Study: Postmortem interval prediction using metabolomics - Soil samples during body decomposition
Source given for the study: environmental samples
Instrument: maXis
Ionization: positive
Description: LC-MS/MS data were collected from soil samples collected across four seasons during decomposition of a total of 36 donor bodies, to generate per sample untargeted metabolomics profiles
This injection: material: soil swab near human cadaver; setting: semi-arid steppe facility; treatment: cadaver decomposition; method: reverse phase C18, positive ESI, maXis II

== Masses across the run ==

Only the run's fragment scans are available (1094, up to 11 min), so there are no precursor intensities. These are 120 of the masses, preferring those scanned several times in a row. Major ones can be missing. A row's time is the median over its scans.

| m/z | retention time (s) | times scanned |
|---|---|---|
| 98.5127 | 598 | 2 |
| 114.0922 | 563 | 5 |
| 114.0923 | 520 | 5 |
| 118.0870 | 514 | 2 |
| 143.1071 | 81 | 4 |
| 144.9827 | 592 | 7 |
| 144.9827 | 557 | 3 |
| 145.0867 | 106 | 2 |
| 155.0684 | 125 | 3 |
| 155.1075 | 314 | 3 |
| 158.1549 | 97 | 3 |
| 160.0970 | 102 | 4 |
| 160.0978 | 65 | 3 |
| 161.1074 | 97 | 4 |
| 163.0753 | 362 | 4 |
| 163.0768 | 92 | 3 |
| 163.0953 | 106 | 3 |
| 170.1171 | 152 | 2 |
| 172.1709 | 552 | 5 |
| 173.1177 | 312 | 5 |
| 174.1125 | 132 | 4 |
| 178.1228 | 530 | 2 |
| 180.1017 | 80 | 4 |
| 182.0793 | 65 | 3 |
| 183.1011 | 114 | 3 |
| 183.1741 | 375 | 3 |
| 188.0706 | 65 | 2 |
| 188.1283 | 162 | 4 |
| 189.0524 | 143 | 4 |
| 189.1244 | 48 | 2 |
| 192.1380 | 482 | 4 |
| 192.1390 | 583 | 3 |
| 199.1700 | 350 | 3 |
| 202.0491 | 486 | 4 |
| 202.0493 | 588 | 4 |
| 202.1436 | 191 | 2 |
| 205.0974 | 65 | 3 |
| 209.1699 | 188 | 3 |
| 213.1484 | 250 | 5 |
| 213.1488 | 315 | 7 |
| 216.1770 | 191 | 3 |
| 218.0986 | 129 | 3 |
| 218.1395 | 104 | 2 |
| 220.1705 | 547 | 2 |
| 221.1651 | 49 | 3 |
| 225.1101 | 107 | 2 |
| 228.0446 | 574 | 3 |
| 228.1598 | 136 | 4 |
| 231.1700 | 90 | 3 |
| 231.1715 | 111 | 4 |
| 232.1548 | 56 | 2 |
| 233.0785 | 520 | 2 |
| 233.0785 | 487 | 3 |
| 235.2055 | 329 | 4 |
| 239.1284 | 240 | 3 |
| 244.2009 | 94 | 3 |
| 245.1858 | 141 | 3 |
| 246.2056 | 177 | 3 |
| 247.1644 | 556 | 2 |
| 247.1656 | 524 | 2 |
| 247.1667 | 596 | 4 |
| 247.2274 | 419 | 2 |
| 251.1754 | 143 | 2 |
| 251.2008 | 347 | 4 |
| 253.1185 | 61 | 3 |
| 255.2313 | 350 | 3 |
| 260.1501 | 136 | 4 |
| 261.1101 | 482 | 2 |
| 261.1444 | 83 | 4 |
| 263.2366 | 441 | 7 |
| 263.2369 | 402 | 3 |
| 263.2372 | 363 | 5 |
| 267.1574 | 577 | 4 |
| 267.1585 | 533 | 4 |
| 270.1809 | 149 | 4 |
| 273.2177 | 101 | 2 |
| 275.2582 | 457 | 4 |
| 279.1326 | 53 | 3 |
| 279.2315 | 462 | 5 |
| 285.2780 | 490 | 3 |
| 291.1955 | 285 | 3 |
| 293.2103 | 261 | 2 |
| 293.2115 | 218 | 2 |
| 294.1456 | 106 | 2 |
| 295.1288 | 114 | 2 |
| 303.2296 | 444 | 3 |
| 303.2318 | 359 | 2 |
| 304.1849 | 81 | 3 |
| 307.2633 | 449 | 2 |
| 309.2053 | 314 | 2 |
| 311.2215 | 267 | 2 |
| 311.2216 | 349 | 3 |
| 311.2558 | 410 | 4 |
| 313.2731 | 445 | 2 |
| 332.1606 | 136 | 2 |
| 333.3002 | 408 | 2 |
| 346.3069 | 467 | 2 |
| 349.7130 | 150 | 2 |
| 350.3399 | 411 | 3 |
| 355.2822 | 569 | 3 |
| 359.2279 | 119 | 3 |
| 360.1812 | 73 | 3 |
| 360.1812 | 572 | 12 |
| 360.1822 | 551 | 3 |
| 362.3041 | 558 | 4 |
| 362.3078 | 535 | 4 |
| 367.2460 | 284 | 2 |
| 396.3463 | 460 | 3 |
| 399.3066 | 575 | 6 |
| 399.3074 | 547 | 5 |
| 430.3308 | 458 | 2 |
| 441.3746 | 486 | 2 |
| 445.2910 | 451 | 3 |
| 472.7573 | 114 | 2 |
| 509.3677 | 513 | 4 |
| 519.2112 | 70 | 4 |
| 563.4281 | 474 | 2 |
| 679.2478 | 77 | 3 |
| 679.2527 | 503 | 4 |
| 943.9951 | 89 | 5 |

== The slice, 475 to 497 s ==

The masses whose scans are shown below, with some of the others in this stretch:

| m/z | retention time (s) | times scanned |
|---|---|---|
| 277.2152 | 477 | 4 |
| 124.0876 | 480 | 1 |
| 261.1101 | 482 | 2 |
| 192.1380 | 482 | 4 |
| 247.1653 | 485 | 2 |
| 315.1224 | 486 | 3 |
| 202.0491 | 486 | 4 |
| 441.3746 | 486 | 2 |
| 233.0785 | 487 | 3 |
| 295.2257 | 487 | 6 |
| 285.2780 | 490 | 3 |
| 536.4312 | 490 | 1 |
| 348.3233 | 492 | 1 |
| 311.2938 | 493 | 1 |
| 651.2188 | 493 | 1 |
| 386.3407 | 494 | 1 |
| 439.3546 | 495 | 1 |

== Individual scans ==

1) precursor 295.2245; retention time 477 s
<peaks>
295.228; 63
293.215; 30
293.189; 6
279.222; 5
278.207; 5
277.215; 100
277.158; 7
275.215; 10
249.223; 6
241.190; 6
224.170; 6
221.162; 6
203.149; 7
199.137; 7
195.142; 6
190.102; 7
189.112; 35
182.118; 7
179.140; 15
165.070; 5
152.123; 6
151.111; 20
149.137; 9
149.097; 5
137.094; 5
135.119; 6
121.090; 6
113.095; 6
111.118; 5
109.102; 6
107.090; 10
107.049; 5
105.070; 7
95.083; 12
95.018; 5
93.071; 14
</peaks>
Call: The ion is C18H31O3+. Confidence 0.97. Class: Fatty Acyls.
Annotated peaks:
- 93.071 C7H9+
- 105.070 C8H9+
- 107.049 C7H7O+
- 109.102 C8H13+
- 111.118 C8H15+
- 113.095 C7H13O+
- 137.094 C9H13O+
- 149.097 C10H13O+
- 151.111 C10H15O+
- 249.223 C17H29O+
- 277.215 C18H29O2+
- 295.228 C18H31O3+ precursor

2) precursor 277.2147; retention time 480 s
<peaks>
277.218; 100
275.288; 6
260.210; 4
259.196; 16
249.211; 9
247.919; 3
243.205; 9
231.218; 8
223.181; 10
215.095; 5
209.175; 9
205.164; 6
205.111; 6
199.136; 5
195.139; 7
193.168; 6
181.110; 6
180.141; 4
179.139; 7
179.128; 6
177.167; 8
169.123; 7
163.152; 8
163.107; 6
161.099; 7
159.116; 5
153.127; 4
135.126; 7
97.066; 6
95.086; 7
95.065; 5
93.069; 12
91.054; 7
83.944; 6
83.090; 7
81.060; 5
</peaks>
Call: Ion formula probably C18H29O2+. This scan alone may not settle the call.

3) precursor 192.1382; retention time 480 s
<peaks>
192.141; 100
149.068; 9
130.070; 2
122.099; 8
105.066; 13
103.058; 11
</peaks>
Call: The ion is C12H18NO+.

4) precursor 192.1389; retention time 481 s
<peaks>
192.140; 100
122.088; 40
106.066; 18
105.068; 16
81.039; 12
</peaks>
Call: The ion is C12H18NO+. This scan alone may not settle the call.

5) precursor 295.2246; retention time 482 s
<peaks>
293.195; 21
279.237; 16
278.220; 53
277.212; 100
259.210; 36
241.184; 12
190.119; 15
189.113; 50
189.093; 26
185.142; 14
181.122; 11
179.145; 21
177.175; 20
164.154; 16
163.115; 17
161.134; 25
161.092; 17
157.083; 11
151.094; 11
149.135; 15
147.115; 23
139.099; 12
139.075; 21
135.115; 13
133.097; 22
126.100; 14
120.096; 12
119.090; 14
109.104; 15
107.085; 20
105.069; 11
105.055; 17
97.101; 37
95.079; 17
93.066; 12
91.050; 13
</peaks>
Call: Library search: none. Formula: undetermined. Low-mass fragments fit 97.101 C7H13+.

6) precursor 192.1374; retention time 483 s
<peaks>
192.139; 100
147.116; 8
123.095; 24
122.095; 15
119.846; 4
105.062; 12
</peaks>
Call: The ion is C12H18NO+. This scan alone may not settle the call.

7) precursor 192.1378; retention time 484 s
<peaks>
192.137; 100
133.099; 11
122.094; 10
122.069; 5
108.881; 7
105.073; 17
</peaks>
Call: Ion formula probably C12H18NO+.

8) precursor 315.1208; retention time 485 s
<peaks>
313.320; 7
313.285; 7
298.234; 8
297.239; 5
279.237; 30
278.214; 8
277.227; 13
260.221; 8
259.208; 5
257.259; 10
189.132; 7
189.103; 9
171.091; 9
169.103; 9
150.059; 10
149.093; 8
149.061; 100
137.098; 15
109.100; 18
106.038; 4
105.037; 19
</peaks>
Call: [M+H]+ of C18H18O5, probably Diethylene glycol dibenzoate, O=C(OCCOCCOC(=O)c1ccccc1)c1ccccc1. This scan alone may not settle the call. Confidence 0.87.
Candidates for C18H18O5 [M+H]+, with the chance of each:
- Diethylene glycol dibenzoate, O=C(OCCOCCOC(=O)c1ccccc1)c1ccccc1, p=87%
- other, p=13%
Annotated peaks:
- 109.100 C8H13+
- 137.098 C9H13O+
- 149.061 C9H9O2+ (*CCOC(=O)c1ccccc1)
- 169.103 C13H13+

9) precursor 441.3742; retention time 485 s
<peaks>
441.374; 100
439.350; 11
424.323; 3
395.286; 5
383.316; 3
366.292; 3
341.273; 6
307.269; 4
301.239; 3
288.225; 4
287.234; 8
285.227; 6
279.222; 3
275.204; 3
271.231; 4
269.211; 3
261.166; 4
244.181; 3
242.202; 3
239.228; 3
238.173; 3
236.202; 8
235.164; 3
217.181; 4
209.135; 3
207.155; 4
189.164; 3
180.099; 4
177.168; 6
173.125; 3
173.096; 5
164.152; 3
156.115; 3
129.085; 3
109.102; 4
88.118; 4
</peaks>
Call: Ion formula probably C30H49O2+. This scan alone may not settle the call.

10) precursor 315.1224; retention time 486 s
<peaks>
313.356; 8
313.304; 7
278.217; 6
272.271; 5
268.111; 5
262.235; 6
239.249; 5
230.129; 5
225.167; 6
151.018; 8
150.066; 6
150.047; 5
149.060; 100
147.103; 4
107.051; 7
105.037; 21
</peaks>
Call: [M+H]+ of C18H18O5, probably Diethylene glycol dibenzoate, O=C(OCCOCCOC(=O)c1ccccc1)c1ccccc1. Confidence 0.83.
Candidates for C18H18O5 [M+H]+, with the chance of each:
- Diethylene glycol dibenzoate, O=C(OCCOCCOC(=O)c1ccccc1)c1ccccc1, p=83%
- other, p=17%
Annotated peaks:
- 149.060 C9H9O2+ (*CCOC(=O)c1ccccc1)

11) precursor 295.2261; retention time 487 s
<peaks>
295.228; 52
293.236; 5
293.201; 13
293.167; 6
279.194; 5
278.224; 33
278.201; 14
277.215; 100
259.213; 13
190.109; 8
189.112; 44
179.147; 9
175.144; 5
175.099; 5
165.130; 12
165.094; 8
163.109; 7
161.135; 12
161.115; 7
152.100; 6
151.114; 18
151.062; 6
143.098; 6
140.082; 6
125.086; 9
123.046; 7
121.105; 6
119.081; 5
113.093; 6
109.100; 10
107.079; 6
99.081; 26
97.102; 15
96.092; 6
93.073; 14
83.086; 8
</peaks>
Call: The ion is C18H31O3+. Confidence 0.95.
Annotated peaks:
- 83.086 C6H11+
- 97.102 C7H13+
- 99.081 C6H11O+
- 109.100 C8H13+
- 277.215 C18H29O2+
- 279.194 C17H27O3+
- 295.228 C18H31O3+ precursor

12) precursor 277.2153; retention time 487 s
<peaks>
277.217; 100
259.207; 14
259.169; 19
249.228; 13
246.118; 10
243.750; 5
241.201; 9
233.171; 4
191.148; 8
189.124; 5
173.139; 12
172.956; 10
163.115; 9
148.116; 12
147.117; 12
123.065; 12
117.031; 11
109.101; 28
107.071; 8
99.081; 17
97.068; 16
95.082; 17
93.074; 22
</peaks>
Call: Ion formula probably C18H29O2+.

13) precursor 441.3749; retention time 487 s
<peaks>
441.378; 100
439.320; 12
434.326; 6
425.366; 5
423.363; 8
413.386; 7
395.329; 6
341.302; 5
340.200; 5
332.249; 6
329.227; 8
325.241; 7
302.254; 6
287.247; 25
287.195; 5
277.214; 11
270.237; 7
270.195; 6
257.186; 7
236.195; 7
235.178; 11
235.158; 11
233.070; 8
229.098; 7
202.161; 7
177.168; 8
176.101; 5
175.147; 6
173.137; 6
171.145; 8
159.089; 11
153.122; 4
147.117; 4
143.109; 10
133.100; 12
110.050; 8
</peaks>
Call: Ion formula probably C30H49O2+. This scan alone may not settle the call.

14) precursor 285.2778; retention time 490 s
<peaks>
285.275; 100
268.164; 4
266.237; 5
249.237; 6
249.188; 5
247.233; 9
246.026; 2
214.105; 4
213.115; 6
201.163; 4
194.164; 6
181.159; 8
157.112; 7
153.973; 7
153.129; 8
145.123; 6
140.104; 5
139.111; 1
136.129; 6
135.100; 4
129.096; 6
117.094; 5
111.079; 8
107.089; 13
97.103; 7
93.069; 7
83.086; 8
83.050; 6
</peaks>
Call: Ion formula probably C18H37O2+. This scan alone may not settle the call.

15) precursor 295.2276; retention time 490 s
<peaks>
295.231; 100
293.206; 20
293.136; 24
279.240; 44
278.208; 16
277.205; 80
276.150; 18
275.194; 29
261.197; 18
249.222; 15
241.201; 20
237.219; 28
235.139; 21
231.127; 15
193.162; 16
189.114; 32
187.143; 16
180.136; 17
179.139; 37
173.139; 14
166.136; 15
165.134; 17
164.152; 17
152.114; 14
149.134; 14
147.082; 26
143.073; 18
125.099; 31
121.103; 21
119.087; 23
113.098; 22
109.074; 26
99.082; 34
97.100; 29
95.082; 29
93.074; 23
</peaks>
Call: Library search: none. Formula: undetermined. Mass differences fit CH2O2 to 249.222. Low-mass fragments fit 121.103 C9H13+, 113.098 C7H13O+, 97.100 C7H13+.

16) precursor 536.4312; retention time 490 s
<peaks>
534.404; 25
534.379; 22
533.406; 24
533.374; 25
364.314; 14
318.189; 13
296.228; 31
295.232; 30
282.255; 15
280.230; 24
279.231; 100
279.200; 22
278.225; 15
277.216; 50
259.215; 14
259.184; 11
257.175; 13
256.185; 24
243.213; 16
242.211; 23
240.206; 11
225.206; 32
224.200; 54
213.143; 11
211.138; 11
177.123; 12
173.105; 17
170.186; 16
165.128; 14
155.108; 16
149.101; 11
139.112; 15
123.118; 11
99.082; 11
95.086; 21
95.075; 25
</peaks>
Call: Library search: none. Formula: undetermined. Low-mass fragments fit 123.118 C9H15+, 99.082 C6H11O+, 95.086 C7H11+.

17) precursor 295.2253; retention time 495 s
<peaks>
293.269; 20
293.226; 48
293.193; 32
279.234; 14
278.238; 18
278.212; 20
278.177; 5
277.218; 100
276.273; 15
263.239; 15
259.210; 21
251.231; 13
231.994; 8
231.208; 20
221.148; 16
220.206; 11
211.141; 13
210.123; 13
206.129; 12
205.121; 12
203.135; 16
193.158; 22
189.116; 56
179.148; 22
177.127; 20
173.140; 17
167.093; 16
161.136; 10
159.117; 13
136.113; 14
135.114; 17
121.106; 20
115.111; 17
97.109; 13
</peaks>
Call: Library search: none. Formula: undetermined. Mass differences fit CH2O2 + H2O to 231.208.

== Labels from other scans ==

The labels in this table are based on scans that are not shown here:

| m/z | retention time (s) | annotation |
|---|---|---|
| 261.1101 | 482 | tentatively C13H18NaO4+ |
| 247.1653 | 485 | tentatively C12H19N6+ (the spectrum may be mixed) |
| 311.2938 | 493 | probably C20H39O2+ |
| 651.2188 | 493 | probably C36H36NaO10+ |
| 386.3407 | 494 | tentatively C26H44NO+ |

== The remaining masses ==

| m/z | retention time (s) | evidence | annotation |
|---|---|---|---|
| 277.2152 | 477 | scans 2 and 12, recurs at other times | tentatively C18H29O2+ (perhaps background, or a peak's tail) |
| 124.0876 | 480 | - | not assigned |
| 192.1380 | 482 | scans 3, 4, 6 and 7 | probably C12H18NO+ |
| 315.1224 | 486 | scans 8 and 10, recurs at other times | likely Diethylene glycol dibenzoate, C18H18O5 [M+H]+, usually a lab contaminant (perhaps background, or a peak's tail) |
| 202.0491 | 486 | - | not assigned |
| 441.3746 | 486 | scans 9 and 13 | tentatively C30H49O2+ |
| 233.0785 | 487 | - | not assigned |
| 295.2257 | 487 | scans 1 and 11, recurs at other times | C18H31O3+ (perhaps background, or a peak's tail) |
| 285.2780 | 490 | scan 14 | tentatively C18H37O2+ |
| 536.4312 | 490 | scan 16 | not assigned |
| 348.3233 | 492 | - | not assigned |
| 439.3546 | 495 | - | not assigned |